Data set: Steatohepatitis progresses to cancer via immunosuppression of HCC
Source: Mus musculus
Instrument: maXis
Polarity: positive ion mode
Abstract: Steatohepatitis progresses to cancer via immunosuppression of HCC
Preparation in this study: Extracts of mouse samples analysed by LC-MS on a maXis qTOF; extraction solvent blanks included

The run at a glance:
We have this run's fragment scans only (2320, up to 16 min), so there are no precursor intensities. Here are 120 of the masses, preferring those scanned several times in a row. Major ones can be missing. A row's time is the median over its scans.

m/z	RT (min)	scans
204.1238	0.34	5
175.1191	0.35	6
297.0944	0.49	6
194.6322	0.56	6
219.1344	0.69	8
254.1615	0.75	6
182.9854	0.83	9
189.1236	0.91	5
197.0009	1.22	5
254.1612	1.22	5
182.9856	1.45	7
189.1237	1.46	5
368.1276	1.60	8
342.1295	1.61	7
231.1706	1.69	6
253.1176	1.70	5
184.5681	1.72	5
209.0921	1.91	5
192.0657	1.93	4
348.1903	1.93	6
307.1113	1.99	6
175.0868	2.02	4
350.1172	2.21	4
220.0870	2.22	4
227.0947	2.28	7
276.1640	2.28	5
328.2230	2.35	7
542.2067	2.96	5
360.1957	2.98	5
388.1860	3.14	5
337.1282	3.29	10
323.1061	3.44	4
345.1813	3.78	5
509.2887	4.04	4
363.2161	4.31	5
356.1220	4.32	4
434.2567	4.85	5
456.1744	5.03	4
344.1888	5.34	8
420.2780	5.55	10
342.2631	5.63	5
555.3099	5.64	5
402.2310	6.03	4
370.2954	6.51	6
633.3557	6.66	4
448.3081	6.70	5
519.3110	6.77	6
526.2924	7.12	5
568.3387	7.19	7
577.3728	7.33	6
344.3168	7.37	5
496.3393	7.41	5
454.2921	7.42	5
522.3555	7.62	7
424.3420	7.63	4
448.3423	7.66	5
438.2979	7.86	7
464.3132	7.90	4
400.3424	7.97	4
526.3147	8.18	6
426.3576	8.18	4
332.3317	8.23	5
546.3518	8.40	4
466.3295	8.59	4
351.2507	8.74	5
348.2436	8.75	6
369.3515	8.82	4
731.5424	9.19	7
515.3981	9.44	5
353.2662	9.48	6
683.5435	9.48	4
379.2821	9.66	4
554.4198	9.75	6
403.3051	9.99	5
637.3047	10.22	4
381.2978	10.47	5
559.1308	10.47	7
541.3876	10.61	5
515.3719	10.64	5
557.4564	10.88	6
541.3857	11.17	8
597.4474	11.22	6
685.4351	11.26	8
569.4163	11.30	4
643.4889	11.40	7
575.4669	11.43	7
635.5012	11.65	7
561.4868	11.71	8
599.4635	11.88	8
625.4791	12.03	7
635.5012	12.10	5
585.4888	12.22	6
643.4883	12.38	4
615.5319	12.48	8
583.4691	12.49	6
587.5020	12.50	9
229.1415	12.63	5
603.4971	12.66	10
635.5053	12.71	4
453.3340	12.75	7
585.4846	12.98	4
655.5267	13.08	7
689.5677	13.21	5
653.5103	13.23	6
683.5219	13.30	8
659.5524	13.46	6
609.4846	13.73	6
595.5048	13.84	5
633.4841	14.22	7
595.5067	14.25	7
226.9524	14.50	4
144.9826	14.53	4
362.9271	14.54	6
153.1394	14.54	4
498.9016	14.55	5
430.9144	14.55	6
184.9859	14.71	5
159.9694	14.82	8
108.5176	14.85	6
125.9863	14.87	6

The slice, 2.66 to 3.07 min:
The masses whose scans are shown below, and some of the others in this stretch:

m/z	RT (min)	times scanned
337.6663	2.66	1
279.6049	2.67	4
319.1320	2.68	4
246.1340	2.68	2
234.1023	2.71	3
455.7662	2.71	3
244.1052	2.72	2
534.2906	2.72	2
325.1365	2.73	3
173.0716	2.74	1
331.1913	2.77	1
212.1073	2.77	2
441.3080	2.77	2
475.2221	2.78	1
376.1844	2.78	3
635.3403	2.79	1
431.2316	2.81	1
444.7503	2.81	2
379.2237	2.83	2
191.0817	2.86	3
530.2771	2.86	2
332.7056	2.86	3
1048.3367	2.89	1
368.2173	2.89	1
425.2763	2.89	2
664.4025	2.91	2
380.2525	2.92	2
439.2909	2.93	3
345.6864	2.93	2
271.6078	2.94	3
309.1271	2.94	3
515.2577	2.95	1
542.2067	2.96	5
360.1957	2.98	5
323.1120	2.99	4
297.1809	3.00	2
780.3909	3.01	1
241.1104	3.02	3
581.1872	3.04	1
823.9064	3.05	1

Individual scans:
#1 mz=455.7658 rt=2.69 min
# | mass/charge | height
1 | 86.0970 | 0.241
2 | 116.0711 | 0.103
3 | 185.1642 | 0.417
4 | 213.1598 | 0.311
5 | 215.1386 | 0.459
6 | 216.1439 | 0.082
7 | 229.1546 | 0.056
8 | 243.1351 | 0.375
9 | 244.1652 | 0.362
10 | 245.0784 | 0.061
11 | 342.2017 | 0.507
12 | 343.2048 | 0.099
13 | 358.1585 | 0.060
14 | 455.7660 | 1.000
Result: Fragments with one fitting formula: 116.0711 C5H10NO2+, 86.0970 C5H12N+. No formula scored well. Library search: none.

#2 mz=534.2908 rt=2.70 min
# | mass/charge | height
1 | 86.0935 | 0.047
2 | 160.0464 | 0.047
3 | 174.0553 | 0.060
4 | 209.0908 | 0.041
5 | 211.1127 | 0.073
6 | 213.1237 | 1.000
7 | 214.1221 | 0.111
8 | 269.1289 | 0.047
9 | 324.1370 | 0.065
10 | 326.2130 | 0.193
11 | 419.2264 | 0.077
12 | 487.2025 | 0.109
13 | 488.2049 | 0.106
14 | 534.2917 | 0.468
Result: Likely formula C26H39N5O7 ([M+H]+, ion C26H40N5O7+). (p = 0.79). Class: Polypeptides.
Fragment ions:
  174.0553 C10H8NO2+
  209.0908 C10H13N2O3+
  211.1127 C15H15O+
  213.1237 C10H17N2O3+
  214.1221 C14H16NO+
  269.1289 C16H17N2O2+
  326.2130 C21H28NO2+
  419.2264 C21H31N4O5+
  534.2917 precursor

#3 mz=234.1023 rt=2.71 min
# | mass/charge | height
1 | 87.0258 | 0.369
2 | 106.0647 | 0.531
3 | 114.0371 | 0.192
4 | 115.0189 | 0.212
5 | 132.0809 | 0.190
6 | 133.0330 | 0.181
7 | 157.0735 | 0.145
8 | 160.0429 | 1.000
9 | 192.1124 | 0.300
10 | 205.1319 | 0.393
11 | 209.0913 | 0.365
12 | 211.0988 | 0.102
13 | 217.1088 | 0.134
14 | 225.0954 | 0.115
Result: Fragments with one fitting formula: 132.0809 C9H10N+. No formula scored well. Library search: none.

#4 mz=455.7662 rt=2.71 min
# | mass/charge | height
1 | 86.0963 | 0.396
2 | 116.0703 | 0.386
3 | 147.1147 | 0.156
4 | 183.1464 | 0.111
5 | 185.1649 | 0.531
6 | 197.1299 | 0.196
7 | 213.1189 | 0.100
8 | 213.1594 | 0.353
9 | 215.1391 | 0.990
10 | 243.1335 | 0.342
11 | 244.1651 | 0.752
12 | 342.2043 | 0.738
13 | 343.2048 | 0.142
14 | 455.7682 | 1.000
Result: Fragments with one fitting formula: 116.0703 C5H10NO2+, 86.0963 C5H12N+. No formula scored well. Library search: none.

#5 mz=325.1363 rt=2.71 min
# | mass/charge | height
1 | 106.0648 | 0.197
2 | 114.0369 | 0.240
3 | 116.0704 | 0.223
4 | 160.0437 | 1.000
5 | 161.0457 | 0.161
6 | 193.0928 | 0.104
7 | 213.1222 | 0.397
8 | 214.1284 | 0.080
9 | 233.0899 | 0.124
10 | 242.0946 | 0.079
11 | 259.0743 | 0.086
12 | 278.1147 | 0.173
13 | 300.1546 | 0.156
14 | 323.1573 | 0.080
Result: Neutral losses: C5H8O4 to 193.0928. Fragments with one fitting formula: 116.0704 C5H10NO2+. No formula scored well. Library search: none.

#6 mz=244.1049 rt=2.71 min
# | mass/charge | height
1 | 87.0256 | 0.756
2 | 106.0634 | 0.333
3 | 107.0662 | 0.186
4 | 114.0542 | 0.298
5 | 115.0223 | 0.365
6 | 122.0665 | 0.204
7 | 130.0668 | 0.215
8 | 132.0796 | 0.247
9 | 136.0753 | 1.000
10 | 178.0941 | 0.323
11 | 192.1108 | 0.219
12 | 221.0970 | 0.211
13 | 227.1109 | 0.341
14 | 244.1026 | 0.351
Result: No formula scored well. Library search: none.

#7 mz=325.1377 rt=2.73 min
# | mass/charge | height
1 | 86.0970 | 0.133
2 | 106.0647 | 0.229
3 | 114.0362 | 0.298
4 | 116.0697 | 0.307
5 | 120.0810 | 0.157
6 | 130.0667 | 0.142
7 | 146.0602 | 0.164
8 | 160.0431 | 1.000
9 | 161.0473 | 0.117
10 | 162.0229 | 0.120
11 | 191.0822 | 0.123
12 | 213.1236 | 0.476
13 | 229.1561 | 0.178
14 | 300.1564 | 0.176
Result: Fragments with one fitting formula: 120.0810 C8H10N+, 116.0697 C5H10NO2+, 86.0970 C5H12N+. No formula scored well. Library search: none.

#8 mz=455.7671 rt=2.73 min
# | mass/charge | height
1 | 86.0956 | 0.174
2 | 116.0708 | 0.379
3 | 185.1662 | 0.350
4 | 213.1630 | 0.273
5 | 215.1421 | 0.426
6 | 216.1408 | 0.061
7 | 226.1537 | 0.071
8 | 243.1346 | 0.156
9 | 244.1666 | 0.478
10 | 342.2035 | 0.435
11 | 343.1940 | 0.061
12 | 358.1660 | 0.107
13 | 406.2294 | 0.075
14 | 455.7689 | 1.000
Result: Fragments with one fitting formula: 116.0708 C5H10NO2+, 86.0956 C5H12N+. No formula scored well. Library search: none.

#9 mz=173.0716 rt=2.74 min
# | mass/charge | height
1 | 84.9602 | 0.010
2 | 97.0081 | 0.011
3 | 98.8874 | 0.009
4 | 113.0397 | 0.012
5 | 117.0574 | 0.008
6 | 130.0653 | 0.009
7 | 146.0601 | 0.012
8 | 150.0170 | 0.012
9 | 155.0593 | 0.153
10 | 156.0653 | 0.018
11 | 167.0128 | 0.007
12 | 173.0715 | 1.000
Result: Likely formula C10H8N2O ([M+H]+, ion C10H9N2O+). (p = 0.94).
Fragment ions:
  113.0397 C9H5+ (loss of CH4N2O)
  130.0653 C9H8N+ (loss of HNCO)
  146.0601 C9H8NO+ (loss of HCN)
  155.0593 C10H7N2+ (loss of H2O)
  173.0715 precursor

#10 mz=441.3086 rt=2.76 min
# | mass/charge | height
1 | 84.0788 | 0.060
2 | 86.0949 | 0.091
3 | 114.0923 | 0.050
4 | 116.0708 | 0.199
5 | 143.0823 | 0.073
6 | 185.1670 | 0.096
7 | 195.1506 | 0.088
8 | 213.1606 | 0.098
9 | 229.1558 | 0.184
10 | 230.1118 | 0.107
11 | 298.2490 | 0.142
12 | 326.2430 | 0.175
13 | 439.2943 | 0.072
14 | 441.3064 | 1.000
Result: Likely formula C22H40N4O5 ([M+H]+, ion C22H41N4O5+). (p = 0.87).
Fragment ions:
  86.0949 C5H12N+
  114.0923 C6H12NO+
  116.0708 C5H10NO2+
  143.0823 C6H11N2O2+
  195.1506 C11H19N2O+
  213.1606 C11H21N2O2+
  229.1558 C11H21N2O3+
  230.1118 C9H16N3O4+
  298.2490 C16H32N3O2+
  326.2430 C17H32N3O3+
  441.3064 precursor

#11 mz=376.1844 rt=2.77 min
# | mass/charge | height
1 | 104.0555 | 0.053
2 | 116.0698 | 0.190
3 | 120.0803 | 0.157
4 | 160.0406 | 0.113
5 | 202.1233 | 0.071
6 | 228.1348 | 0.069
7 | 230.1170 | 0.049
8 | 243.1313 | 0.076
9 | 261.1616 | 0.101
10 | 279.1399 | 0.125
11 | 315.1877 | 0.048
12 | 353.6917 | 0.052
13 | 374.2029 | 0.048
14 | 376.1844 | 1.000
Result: Fragments with one fitting formula: 116.0698 C5H10NO2+. No formula scored well. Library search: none.

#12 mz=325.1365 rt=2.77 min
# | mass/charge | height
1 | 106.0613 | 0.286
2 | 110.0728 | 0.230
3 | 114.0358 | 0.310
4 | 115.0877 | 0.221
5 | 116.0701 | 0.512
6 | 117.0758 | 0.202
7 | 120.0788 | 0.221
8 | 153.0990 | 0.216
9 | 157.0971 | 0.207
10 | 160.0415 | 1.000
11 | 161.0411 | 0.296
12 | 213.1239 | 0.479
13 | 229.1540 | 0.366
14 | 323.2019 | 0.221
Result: Fragments with one fitting formula: 116.0701 C5H10NO2+, 115.0877 C5H11N2O+. No formula scored well. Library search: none.

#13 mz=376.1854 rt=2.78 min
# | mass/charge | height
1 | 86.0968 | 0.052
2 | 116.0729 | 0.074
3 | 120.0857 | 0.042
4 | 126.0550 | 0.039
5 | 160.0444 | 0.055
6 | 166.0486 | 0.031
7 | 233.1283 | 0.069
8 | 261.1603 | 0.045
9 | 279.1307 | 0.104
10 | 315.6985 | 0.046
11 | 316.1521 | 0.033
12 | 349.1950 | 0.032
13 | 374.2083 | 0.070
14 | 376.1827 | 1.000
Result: Ion formula probably C17H27N3NaO5+. This ion alone may not settle the call. (p = 0.69).
Fragment ions:
  86.0968 C5H12N+
  126.0550 C6H8NO2+
  261.1603 C15H21N2O2+
  316.1521 C16H23NNaO4+ (loss of CH4N2O)
  376.1827 precursor

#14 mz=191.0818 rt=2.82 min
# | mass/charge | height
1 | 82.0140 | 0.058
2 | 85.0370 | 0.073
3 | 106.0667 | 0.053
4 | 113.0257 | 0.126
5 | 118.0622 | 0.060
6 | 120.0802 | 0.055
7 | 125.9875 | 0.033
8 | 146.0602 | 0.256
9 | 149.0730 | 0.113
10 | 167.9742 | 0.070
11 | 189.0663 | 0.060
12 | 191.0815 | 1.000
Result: Ion formula probably C10H11N2O2+. (p = 0.85).
Chance of each structure for C10H10N2O2 [M+H]+:
  11% 6-hydroxy-1H-indole-3-acetamide, NC(=O)Cc1c[nH]c2cc(O)ccc12
  89% none of these
Fragment ions:
  106.0667 C7H8N+ (loss of C3H3NO2)
  120.0802 C8H10N+ (loss of C2HNO2)
  146.0602 C9H8NO+ (loss of CH3NO)
  191.0815 precursor

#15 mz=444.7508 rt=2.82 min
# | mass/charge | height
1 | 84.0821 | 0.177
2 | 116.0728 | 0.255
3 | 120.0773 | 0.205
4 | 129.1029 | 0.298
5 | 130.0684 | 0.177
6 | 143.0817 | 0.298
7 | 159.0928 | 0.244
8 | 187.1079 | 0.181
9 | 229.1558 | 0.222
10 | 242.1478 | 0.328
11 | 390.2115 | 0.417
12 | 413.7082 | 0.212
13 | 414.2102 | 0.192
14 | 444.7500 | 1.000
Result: Neutral losses: CH5N to 413.7082. Fragments with one fitting formula: 84.0821 C5H10N+. No formula scored well. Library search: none.

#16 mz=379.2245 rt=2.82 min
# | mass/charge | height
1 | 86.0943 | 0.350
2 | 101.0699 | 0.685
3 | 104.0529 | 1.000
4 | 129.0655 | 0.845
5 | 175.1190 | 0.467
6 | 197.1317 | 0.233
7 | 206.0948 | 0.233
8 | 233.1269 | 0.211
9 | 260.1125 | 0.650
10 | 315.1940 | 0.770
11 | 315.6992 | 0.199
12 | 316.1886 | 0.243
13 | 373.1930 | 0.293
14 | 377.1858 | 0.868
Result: Fragments with one fitting formula: 101.0699 C4H9N2O+. No formula scored well. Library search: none.

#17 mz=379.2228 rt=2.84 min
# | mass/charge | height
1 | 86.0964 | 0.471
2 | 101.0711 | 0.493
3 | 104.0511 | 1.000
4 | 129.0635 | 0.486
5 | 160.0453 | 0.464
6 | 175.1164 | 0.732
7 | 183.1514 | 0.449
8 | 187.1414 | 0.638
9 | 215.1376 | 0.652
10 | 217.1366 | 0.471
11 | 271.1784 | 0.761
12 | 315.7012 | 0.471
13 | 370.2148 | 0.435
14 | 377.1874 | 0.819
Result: Fragments with one fitting formula: 101.0711 C4H9N2O+, 86.0964 C5H12N+. No formula scored well. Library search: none.

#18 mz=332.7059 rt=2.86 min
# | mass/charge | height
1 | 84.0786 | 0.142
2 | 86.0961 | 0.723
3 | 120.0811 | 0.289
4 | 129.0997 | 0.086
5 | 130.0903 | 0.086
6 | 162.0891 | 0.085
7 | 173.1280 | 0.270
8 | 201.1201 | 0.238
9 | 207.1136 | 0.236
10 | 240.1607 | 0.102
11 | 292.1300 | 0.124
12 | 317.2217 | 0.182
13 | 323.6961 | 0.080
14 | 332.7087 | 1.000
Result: Fragments with one fitting formula: 120.0811 C8H10N+, 86.0961 C5H12N+. No formula scored well. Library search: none.

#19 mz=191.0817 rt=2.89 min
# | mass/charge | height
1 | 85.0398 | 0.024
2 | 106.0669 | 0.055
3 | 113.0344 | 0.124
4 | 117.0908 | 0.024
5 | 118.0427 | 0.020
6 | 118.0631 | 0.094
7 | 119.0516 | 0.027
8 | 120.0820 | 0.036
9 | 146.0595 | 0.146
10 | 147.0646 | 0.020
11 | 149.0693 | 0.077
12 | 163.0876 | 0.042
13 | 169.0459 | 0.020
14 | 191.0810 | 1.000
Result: Likely formula C10H10N2O2 ([M+H]+, ion C10H11N2O2+). (p = 0.71).
Fragment ions:
  85.0398 C3H5N2O+
  113.0344 C4H5N2O2+ (loss of C6H6)
  120.0820 C8H10N+ (loss of C2HNO2)
  146.0595 C9H8NO+ (loss of CH3NO)
  149.0693 C8H9N2O+ (loss of C2H2O)
  163.0876 C9H11N2O+ (loss of CO)
  191.0810 precursor

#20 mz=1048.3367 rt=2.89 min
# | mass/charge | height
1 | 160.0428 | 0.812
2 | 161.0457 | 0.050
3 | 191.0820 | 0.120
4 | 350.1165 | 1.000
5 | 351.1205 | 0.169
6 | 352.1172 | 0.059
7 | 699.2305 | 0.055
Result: [M+H]+ of C48H57N9O12S3; a weak lead is CC1(C)SC(C(NC(=O)C(N)c2ccccc2)C(=O)NC(C(=O)NC(C(=O)NC(C(=O)NC2C(=O)N3C2SC(C)(C)C3C(=O)O)c2ccccc2)C2NC(C(=O)O)C(C)(C)S2)c2ccccc2)NC1C(=O)O or something close to it. (p = 0.70).
Fragment ions:
  160.0428 C6H10NO2S+

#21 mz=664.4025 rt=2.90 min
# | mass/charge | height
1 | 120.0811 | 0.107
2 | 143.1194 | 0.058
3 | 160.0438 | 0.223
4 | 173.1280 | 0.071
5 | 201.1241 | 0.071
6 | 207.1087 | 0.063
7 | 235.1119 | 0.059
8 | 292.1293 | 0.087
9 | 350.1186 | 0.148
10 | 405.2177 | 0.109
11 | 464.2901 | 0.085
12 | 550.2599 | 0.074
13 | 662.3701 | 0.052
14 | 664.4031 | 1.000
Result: Fragments with one fitting formula: 143.1194 C7H15N2O+, 120.0811 C8H10N+. No formula scored well. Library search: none.

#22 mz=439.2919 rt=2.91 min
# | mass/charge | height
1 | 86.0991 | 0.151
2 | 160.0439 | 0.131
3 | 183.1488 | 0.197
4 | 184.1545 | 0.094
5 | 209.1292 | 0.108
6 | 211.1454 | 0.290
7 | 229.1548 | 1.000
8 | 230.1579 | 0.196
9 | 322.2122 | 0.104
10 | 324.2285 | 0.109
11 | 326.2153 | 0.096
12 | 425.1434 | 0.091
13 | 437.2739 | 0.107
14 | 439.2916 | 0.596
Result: Likely formula C22H38N4O5 ([M+H]+, ion C22H39N4O5+). (p = 0.89). Class: Polypeptides. This scan alone may not settle the call.
Chance of each structure for C22H38N4O5 [M+H]+:
  6% CCC(C)C(N)C(=O)N1CCCC1C(=O)NC(CC(C)C)C(=O)N1CCCC1C(=O)O (in silico)
  5% CC(C)CC(N)C(=O)N1CCCC1C(=O)NC(CC(C)C)C(=O)N1CCCC1C(=O)O (in silico)
  3% CCC(C)C(NC(=O)C1CCCN1C(=O)C(N)CC(C)C)C(=O)N1CCCC1C(=O)O (in silico)
  86% none of these
Fragment ions:
  183.1488 C10H19N2O+
  209.1292 C11H17N2O2+
  211.1454 C11H19N2O2+
  229.1548 C11H21N2O3+
  322.2122 C17H28N3O3+
  324.2285 C17H30N3O3+
  439.2916 precursor

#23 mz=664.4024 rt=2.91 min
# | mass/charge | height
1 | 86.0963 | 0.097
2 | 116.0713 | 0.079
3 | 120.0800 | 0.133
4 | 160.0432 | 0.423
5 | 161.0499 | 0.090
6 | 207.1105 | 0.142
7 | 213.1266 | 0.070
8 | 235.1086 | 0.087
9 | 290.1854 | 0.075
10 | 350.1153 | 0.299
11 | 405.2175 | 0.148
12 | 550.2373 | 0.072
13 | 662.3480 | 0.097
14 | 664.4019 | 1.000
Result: Fragments with one fitting formula: 116.0713 C5H10NO2+, 86.0963 C5H12N+. No formula scored well. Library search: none.

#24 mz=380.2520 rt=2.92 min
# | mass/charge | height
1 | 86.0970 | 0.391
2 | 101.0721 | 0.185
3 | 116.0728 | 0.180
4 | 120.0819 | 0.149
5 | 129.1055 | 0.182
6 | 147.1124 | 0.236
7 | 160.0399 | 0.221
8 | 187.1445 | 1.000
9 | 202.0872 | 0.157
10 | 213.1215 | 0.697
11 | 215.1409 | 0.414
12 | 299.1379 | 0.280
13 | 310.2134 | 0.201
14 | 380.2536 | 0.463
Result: Likely formula C18H35N3O4 ([M+Na]+, ion C18H35N3NaO4+). This ion alone may not settle the call. (p = 0.90).
Fragment ions:
  86.0970 C5H12N+
  101.0721 C4H9N2O+
  120.0819 C8H10N+
  147.1124 C6H15N2O2+
  160.0399 C9H6NO2+
  202.0872 C12H12NO2+
  310.2134 C16H28N3O3+
  380.2536 precursor

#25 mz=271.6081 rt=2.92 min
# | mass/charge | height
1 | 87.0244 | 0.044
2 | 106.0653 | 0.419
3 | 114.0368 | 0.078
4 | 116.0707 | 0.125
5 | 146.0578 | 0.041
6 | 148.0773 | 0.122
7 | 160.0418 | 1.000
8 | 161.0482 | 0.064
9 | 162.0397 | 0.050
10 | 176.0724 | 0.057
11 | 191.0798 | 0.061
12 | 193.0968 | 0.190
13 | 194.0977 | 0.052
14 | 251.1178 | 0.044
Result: No formula scored well. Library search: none.

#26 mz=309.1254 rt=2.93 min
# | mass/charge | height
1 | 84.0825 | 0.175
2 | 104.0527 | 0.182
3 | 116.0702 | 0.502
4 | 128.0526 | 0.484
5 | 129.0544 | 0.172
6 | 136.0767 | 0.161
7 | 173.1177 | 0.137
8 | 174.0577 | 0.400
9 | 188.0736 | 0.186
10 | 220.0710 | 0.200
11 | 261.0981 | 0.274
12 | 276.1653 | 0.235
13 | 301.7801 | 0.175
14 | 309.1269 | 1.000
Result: Ion formula probably C15H21N2O3S+. (p = 0.58).
Chance of each structure for C15H20N2O3S [M+H]+:
  44% benzylpenilloic acid, CC1(C)SC(CNC(=O)Cc2ccccc2)NC1C(=O)O
  56% none of these
Fragment ions:
  104.0527 C4H10NS+
  116.0702 C5H10NO2+
  128.0526 C6H10NS+
  136.0767 C8H10NO+
  173.1177 C9H17O3+
  174.0577 C7H12NO2S+
  188.0736 C8H14NO2S+
  309.1269 precursor

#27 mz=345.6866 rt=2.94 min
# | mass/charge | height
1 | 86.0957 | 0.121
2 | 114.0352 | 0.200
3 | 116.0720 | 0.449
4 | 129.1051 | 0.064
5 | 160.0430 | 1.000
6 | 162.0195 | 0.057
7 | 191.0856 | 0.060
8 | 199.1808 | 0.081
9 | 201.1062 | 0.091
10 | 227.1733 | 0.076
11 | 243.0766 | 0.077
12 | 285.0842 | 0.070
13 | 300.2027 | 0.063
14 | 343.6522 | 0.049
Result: Fragments with one fitting formula: 116.0720 C5H10NO2+, 86.0957 C5H12N+. No formula scored well. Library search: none.

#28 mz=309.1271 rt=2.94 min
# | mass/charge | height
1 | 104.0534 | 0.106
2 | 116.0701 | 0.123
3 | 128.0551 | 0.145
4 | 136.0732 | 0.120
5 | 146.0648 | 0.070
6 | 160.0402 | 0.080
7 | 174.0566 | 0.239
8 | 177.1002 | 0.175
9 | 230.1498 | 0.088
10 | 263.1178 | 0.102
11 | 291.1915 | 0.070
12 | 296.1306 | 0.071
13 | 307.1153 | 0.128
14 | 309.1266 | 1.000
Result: Likely benzylpenilloic acid, CC1(C)SC(CNC(=O)Cc2ccccc2)NC1C(=O)O (C15H20N2O3S, [M+H]+).

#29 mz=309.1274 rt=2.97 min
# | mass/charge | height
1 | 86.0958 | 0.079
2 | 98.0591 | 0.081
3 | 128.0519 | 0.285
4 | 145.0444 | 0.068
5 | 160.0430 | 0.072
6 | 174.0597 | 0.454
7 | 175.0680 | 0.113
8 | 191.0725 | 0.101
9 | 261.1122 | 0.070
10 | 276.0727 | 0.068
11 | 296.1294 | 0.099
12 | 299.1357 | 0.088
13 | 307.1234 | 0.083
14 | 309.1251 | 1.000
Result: [M+H]+ of C15H20N2O3S; best candidate, uncertain: benzylpenilloic acid, CC1(C)SC(CNC(=O)Cc2ccccc2)NC1C(=O)O. This scan alone may not settle the call. (p = 0.66).
Chance of each structure for C15H20N2O3S [M+H]+:
  66% benzylpenilloic acid, CC1(C)SC(CNC(=O)Cc2ccccc2)NC1C(=O)O
  34% none of these
Fragment ions:
  86.0958 C5H12N+
  98.0591 C5H8NO+
  128.0519 C6H10NS+
  145.0444 C5H9N2OS+
  160.0430 C6H10NO2S+
  174.0597 C7H12NO2S+
  191.0725 C8H15O3S+

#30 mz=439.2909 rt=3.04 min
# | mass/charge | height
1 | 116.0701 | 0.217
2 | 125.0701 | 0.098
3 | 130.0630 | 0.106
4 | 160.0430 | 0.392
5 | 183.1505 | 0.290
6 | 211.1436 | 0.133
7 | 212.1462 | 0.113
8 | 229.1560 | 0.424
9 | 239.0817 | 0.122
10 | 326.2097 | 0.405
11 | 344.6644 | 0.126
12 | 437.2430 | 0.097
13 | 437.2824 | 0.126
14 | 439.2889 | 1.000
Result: Likely formula C22H38N4O5 ([M+H]+, ion C22H39N4O5+). (p = 0.93). Class: Polypeptides. This scan alone may not settle the call.
Chance of each structure for C22H38N4O5 [M+H]+:
  6% CCC(C)C(N)C(=O)N1CCCC1C(=O)NC(CC(C)C)C(=O)N1CCCC1C(=O)O (in silico)
  6% CC(C)CC(N)C(=O)N1CCCC1C(=O)NC(CC(C)C)C(=O)N1CCCC1C(=O)O (in silico)
  4% CCC(C)C(NC(=O)C1CCCN1C(=O)C(N)CC(C)C)C(=O)N1CCCC1C(=O)O (in silico)
  84% none of these
Fragment ions:
  116.0701 C5H10NO2+
  125.0701 C6H9N2O+
  183.1505 C10H19N2O+
  211.1436 C11H19N2O2+
  239.0817 C14H11N2O2+
  439.2889 precursor

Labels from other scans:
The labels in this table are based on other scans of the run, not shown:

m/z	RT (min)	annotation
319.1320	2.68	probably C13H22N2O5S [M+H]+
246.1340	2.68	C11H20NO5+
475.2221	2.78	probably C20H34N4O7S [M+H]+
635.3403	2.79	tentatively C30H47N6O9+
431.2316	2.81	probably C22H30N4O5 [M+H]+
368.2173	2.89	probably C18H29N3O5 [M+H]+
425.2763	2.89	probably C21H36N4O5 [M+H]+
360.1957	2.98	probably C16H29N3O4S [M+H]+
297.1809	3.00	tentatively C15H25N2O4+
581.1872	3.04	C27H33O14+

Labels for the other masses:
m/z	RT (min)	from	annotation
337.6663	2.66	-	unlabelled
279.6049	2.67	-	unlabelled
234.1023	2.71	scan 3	unlabelled
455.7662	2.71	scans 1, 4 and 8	unlabelled
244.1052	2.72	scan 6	unlabelled
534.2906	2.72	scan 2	probably C26H39N5O7 [M+H]+
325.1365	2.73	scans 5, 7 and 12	unlabelled
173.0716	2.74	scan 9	probably C10H8N2O [M+H]+
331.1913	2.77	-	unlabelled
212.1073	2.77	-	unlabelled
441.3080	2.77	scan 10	probably C22H40N4O5 [M+H]+
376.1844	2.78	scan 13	tentatively C17H27N3NaO5+
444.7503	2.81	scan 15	unlabelled
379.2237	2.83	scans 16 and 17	unlabelled
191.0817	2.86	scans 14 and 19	probably C10H10N2O2 [M+H]+
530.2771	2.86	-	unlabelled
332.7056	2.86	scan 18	unlabelled
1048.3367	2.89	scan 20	tentatively CC1(C)SC(C(NC(=O)C(N)c2ccccc2)C(=O)NC(C(=O)NC(C(=O)NC(C(=O)NC2C(=O)N3C2SC(C)(C)C3C(=O)O)c2ccccc2)C2NC(C(=O)O)C(C)(C)S2)c2ccccc2)NC1C(=O)O or an isomer, C48H57N9O12S3 [M+H]+
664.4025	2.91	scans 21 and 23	unlabelled
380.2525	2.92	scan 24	probably C18H35N3O4 [M+Na]+
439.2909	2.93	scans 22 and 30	probably C22H38N4O5 [M+H]+
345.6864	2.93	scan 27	unlabelled
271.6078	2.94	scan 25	unlabelled
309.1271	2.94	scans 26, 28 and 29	likely benzylpenilloic acid, C15H20N2O3S [M+H]+
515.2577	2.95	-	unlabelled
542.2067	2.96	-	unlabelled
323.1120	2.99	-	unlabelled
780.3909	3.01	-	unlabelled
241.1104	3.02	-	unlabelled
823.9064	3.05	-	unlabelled